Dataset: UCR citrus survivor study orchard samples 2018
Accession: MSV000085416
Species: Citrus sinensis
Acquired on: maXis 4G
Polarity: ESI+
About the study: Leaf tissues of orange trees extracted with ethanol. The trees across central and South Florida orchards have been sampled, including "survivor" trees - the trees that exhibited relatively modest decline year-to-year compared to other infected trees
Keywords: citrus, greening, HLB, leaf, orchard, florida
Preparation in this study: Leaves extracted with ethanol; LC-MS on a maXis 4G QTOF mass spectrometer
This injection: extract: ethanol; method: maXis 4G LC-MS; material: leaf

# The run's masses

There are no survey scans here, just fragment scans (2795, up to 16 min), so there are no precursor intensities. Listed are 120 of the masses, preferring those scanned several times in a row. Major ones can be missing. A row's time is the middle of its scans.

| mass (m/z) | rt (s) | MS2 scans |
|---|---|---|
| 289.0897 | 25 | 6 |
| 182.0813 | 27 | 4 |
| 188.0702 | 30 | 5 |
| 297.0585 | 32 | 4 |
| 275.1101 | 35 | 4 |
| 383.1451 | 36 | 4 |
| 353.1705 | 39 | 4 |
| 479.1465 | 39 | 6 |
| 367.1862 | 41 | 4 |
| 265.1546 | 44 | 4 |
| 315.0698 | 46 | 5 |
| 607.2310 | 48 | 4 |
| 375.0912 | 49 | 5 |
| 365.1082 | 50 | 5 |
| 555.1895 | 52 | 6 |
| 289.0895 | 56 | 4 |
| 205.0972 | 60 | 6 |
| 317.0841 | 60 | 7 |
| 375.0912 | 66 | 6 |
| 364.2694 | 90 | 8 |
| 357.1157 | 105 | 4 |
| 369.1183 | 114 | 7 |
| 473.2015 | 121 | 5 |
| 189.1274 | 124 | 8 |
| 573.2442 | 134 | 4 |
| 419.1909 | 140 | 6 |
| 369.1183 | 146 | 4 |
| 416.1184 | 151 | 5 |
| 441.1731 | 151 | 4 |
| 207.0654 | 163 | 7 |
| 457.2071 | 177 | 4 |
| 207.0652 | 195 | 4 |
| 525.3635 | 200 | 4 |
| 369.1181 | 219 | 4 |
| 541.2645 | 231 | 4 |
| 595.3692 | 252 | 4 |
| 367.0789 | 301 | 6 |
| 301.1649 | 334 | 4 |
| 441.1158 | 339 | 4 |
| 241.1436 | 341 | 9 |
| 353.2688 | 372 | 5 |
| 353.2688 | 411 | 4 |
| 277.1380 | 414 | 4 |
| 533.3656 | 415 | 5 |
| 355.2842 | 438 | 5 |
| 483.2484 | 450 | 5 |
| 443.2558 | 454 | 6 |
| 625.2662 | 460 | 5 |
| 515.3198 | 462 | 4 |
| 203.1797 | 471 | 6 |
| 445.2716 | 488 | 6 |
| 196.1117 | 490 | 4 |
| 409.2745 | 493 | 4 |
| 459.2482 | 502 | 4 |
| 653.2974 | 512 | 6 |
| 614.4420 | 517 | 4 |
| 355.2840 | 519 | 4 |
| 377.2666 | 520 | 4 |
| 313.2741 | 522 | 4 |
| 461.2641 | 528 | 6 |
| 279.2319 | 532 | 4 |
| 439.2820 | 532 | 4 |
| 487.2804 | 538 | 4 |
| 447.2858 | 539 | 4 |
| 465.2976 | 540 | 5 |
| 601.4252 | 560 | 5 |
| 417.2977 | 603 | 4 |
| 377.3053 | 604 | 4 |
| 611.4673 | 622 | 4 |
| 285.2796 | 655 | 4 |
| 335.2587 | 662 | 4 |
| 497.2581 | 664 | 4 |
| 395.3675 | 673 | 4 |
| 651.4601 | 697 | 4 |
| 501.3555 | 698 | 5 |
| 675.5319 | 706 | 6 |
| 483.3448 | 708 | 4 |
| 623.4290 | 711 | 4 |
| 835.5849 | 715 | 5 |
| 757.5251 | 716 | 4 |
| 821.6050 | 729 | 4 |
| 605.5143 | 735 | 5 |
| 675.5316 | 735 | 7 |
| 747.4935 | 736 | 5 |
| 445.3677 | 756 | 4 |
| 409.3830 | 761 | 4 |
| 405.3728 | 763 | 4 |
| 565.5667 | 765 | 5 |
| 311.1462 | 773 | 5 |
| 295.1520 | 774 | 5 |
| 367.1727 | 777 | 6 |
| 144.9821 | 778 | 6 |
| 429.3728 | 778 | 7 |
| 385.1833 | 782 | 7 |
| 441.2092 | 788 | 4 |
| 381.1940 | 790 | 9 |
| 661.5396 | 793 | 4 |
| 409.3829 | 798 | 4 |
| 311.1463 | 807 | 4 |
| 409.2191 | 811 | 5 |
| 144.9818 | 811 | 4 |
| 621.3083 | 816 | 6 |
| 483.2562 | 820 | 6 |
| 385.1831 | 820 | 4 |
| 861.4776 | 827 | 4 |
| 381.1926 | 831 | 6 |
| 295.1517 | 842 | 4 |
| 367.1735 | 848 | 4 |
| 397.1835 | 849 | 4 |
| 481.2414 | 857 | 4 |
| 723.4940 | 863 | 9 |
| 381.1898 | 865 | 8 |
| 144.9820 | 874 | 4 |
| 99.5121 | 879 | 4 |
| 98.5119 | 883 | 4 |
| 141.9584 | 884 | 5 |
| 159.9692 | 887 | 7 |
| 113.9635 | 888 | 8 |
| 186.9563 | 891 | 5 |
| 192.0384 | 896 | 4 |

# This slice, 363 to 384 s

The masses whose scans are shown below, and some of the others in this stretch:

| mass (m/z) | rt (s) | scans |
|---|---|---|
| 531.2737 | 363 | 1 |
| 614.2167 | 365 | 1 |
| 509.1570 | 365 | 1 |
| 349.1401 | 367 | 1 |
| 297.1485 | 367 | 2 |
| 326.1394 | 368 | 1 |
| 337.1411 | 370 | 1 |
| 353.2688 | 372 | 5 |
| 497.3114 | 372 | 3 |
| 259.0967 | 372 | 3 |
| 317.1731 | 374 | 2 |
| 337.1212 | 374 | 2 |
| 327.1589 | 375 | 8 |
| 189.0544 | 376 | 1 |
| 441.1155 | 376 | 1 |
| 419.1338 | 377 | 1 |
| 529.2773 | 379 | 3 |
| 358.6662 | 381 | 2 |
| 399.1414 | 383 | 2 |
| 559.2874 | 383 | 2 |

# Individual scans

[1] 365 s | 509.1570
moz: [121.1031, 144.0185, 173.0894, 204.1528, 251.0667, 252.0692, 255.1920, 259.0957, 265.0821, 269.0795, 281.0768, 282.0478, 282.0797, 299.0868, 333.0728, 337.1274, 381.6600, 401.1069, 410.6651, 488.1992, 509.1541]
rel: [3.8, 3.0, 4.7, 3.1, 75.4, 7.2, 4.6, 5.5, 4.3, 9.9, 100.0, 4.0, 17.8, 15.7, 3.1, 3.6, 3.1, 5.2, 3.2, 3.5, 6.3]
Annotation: Ion formula C29H26NaO7+; adduct and structure open. A better scan would help confirm this.

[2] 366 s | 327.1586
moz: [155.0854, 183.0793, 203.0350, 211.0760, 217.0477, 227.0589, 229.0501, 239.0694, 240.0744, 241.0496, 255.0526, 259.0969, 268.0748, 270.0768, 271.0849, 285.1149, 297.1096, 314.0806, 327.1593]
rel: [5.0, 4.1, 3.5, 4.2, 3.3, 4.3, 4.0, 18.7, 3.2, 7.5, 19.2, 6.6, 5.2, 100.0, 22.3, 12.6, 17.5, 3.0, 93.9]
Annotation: Ion formula C20H23O4+; adduct and structure open. A better scan would help confirm this.

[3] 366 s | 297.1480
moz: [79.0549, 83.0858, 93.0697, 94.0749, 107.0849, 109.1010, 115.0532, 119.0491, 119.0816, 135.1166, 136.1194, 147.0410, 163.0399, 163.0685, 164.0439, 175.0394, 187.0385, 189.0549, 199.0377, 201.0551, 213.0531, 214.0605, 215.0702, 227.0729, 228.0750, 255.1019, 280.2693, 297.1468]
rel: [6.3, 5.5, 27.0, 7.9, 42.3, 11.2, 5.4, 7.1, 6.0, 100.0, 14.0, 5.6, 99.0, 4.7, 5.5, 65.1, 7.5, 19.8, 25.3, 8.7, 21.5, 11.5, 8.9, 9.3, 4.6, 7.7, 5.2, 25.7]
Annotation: Ion formula C19H21O3+; adduct and structure open.
Peak assignments:
- 297.1468 C19H21O3+ (precursor)
- 255.1019 C16H15O3+ loss of C3H6
- 215.0702 C13H11O3+ loss of C6H10
- 201.0551 C12H9O3+ loss of C7H12
- 199.0377 C12H7O3+ loss of C7H14
- 189.0549 C11H9O3+
- 187.0385 C11H7O3+
- 175.0394 C10H7O3+
- 135.1166 C10H15+
- 119.0491 C8H7O+
- 115.0532 C9H7+
- 109.1010 C8H13+
- 107.0849 C8H11+
- 93.0697 C7H9+
- 83.0858 C6H11+
- 79.0549 C6H7+

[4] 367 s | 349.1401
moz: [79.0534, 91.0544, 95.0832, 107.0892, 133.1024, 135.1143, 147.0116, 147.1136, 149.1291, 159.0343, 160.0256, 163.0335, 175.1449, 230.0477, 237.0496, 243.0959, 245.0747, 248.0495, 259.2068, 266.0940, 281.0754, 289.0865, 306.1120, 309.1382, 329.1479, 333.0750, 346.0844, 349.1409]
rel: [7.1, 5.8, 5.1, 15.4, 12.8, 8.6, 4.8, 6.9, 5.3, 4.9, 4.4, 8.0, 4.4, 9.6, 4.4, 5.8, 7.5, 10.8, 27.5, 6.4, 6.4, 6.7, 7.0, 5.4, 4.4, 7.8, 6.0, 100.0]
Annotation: Ion formula C20H22NaO4+; adduct and structure open. This ion alone may not settle the call.

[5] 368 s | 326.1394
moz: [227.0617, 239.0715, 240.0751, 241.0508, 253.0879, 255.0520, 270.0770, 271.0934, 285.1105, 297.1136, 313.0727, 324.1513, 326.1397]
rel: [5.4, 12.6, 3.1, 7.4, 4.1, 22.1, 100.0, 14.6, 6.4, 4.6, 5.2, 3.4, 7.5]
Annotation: Ion formula probably C19H20NO4+. A better scan would help confirm this.

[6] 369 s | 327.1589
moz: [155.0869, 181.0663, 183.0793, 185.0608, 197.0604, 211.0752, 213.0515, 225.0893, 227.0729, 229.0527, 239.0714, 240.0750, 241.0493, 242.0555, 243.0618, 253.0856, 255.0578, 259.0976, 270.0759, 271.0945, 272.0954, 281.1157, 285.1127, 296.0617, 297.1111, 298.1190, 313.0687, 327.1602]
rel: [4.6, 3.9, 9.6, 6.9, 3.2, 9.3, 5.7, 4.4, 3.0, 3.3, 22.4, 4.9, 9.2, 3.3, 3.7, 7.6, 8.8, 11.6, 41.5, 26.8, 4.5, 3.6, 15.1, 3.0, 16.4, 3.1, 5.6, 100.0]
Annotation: Ion formula C20H23O4+; adduct and structure open. A better scan would help confirm this.

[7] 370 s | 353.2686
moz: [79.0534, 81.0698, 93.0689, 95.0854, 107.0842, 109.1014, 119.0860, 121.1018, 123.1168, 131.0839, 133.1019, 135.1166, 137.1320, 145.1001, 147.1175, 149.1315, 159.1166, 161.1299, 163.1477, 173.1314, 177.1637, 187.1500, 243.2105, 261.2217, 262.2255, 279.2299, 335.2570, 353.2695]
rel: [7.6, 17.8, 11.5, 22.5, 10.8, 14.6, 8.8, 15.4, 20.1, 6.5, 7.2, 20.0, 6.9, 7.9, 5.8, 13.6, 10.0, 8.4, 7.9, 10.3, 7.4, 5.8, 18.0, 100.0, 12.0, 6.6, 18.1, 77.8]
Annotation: Ion formula C21H37O4+; adduct and structure open. Likely class: Fatty Acyls.
Peak assignments:
- 353.2695 C21H37O4+ (precursor)
- 335.2570 C21H35O3+ loss of H2O
- 261.2217 C18H29O+ loss of C3H8O3
- 243.2105 C18H27+
- 177.1637 C13H21+
- 173.1314 C13H17+
- 163.1477 C12H19+
- 159.1166 C12H15+
- 149.1315 C11H17+
- 147.1175 C11H15+
- 145.1001 C11H13+
- 137.1320 C10H17+
- 135.1166 C10H15+
- 133.1019 C10H13+
- 123.1168 C9H15+
- 121.1018 C9H13+
- 119.0860 C9H11+
- 109.1014 C8H13+
- 95.0854 C7H11+
- 93.0689 C7H9+
- 81.0698 C6H9+
- 79.0534 C6H7+

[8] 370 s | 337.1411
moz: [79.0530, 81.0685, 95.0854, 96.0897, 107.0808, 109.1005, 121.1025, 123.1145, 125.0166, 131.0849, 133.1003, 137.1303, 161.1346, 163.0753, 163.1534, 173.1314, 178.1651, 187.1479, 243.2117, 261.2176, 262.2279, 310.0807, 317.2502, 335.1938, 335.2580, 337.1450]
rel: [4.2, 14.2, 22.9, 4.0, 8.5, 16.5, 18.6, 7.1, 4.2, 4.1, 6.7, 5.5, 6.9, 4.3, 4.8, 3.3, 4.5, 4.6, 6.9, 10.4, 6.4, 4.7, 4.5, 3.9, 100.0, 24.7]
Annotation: Ion formula probably C19H22NaO4+.

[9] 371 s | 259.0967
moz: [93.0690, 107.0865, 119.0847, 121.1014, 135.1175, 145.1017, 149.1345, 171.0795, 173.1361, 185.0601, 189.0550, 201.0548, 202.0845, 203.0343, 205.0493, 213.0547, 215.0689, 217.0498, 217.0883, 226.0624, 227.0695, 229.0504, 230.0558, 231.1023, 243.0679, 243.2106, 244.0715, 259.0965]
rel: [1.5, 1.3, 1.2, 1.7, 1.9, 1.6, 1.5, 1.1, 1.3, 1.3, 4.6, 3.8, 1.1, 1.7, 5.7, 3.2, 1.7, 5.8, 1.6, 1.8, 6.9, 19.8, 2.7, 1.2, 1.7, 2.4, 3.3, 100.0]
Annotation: Likely formula C15H14O4 ([M+H]+, ion C15H15O4+).
Candidates for C15H14O4 [M+H]+, with the chance of each:
- Xanthoxyletin, COc1c2c(cc3oc(=O)ccc13)OC(C)(C)C=C2 (24%)
- 5-Methoxyseselin, COc1cc2c(c3oc(=O)ccc13)C=CC(C)(C)O2 (7%)
- none of these (69%)
Peak assignments:
- 259.0965 C15H15O4+ (precursor)
- 227.0695 C14H11O3+ loss of CH4O
- 217.0498 C12H9O4+ loss of C3H6
- 215.0689 C13H11O3+ loss of C2H4O
- 213.0547 C13H9O3+ loss of C2H6O
- 205.0493 C11H9O4+ loss of C4H6
- 203.0343 C11H7O4+ loss of C4H8
- 201.0548 C12H9O3+ loss of C3H6O
- 189.0550 C11H9O3+ loss of C4H6O
- 185.0601 C12H9O2+ loss of C3H6O2
- 171.0795 C12H11O+ loss of C3H4O3
- 145.1017 C11H13+
- 119.0847 C9H11+
- 93.0690 C7H9+

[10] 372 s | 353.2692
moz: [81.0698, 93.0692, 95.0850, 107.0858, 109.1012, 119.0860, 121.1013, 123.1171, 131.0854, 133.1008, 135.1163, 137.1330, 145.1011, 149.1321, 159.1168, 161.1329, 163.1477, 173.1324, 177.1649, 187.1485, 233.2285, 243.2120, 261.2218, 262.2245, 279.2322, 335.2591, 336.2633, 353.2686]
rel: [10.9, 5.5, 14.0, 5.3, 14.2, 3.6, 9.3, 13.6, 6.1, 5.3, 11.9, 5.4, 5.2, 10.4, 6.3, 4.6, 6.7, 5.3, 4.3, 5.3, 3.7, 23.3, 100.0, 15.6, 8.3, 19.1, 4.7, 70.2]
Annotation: Ion formula C21H37O4+; adduct and structure open.

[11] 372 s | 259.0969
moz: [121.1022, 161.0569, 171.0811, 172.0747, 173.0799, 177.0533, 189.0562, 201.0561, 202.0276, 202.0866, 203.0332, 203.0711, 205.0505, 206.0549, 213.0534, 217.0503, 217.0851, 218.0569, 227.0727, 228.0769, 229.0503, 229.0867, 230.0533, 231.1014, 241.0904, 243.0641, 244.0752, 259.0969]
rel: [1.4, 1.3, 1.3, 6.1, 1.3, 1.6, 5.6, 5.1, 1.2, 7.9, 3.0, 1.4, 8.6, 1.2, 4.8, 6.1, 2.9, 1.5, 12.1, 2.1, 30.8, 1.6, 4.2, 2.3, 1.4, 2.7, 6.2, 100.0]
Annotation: Ion formula C15H15O4+; adduct and structure open. A better scan would help confirm this.

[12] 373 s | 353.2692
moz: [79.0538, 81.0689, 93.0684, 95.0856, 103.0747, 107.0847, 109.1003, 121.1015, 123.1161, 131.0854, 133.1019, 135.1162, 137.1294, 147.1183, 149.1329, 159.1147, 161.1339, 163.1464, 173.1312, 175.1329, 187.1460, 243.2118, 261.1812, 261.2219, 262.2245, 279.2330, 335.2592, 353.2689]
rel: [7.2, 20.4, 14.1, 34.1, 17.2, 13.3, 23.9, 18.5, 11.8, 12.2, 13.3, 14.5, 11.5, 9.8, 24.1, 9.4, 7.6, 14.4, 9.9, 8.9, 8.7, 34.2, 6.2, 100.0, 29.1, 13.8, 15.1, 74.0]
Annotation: Ion formula C21H37O4+; adduct and structure open.

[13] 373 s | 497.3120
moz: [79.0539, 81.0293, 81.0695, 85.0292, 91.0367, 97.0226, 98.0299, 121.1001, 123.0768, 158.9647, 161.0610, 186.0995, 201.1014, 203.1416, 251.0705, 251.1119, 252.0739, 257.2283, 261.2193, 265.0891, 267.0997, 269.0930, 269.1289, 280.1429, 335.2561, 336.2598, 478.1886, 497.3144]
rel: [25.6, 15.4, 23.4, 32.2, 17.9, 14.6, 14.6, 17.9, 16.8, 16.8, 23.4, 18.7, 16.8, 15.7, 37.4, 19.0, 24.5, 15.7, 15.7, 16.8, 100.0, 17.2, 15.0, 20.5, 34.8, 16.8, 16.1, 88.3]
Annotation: Low-mass fragments fit 81.0695 C6H9+, 79.0539 C6H7+.

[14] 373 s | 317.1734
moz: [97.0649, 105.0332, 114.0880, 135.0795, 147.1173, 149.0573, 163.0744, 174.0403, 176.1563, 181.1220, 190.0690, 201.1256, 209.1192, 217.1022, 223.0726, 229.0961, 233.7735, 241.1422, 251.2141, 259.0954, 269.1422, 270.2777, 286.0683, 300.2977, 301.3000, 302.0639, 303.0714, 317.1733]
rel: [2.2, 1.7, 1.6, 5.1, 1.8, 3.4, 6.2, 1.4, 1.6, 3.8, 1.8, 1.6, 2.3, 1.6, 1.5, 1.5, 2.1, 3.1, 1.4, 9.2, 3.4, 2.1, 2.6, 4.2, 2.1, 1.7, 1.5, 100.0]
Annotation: Ion formula probably C17H26NaO4+. This ion alone may not settle the call.

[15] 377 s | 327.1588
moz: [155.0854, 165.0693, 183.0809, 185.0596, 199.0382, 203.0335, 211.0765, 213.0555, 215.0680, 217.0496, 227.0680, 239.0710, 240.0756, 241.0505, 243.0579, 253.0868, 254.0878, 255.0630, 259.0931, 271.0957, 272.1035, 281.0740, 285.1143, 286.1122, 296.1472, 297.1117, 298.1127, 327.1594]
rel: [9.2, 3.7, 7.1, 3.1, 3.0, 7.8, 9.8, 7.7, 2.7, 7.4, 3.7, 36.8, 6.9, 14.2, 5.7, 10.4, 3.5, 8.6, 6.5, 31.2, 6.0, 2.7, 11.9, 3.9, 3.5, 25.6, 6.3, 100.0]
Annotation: Ion formula C20H23O4+; adduct and structure open. A better scan would help confirm this.

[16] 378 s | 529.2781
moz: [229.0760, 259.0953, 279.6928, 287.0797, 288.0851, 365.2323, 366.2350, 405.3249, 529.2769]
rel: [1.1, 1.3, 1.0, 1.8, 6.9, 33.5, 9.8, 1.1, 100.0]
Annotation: Ion formula probably C28H42NaO8+. A better scan would help confirm this.
Candidates for C28H42O8 [M+Na]+, with the chance of each:
- C=C1CC2OC3C4C(CC(C)C(OC(=O)CCC)C24)C(C)COC3(C)C(OC(C)=O)CC1OC(C)=O (10%)
- klyxumollin A, C=C1C(OC(C)=O)C(OC(C)=O)C(C(C)C)C2C1C1CC(C)C(=O)CCC(C)(OC(=O)CCC)C2O1 (4%)
- none of these (86%)
Peak assignments:
- 529.2769 C28H42NaO8+ (precursor)
- 365.2323 C21H33O5+

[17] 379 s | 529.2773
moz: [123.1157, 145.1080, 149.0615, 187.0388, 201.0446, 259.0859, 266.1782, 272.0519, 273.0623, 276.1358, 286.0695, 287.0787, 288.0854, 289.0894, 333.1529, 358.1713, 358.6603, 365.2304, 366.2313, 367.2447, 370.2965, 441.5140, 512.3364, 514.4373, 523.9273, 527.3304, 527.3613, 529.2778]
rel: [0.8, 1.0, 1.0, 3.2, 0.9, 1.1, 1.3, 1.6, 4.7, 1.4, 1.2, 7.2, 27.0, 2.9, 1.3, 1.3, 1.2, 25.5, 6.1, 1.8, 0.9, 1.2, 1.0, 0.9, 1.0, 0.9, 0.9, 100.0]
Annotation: Ion formula probably C28H42NaO8+. A better scan would help confirm this.

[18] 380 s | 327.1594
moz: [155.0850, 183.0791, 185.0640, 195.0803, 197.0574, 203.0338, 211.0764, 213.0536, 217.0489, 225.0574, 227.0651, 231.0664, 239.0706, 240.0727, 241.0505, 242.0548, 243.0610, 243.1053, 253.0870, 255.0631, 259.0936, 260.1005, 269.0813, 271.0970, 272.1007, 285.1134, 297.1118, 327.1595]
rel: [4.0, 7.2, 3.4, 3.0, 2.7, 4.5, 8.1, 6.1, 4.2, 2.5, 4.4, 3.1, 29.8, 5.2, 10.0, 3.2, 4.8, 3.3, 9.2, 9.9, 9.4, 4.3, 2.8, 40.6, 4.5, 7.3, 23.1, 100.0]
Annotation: Ion formula C20H23O4+; adduct and structure open. A better scan would help confirm this.

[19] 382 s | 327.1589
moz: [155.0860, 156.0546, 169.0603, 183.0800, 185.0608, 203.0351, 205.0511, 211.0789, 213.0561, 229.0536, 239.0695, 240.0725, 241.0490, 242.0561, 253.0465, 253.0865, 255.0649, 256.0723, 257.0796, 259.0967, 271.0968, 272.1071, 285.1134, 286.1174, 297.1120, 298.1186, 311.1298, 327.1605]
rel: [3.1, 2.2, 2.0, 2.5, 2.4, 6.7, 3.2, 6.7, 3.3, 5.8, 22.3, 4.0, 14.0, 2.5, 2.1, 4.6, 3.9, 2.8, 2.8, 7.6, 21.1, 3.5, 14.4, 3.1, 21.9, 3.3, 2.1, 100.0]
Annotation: Candidate ion formulas, none certain: C20H23O4+, score 0.93. Under C20H23O4+: assigned product ions: 297.1120 C18H17O4+, 271.0968 C16H15O4+, 259.0967 C15H15O4+, 257.0796 C15H13O4+, 255.0649 C15H11O4+, 241.0490 C14H9O4+, 239.0695 C15H11O3+, 183.0800 C13H11O+, 155.0860 C12H11+. Neutral losses: C4H8 to 271.0968, C5H8 to 259.0967.

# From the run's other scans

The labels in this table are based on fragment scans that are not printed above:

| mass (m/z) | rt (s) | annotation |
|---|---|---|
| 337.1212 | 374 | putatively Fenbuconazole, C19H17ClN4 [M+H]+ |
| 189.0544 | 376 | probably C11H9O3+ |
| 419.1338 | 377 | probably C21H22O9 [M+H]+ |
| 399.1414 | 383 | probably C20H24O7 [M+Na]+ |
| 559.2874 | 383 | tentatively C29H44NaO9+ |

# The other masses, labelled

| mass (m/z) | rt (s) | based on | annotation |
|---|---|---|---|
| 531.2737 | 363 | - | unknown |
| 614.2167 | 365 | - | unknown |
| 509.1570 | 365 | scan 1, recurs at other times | probably C29H26NaO7+ (perhaps background, or a peak's tail) |
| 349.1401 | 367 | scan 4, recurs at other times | probably C20H22NaO4+ (perhaps background, or a peak's tail) |
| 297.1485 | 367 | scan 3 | C19H21O3+ |
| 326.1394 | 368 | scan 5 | tentatively C19H20NO4+ |
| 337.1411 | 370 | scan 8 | tentatively C19H22NaO4+ |
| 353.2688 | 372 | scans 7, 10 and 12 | C21H37O4+ |
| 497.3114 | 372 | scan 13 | unknown |
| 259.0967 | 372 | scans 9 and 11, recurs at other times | probably C15H14O4 [M+H]+ (perhaps background, or a peak's tail) |
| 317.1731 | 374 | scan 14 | tentatively C17H26NaO4+ |
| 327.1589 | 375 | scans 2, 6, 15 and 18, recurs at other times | probably C20H23O4+ (perhaps background, or a peak's tail) |
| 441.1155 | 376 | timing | probably [M+Na]+ of the molecule that gives 419.1338 (C21H22O9) |
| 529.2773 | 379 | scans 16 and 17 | tentatively C28H42NaO8+ |
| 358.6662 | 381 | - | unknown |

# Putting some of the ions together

- At 377 s, 2 masses probably come from one molecule, C21H22O9: 419.1338 [M+H]+ and 441.1155 [M+Na]+.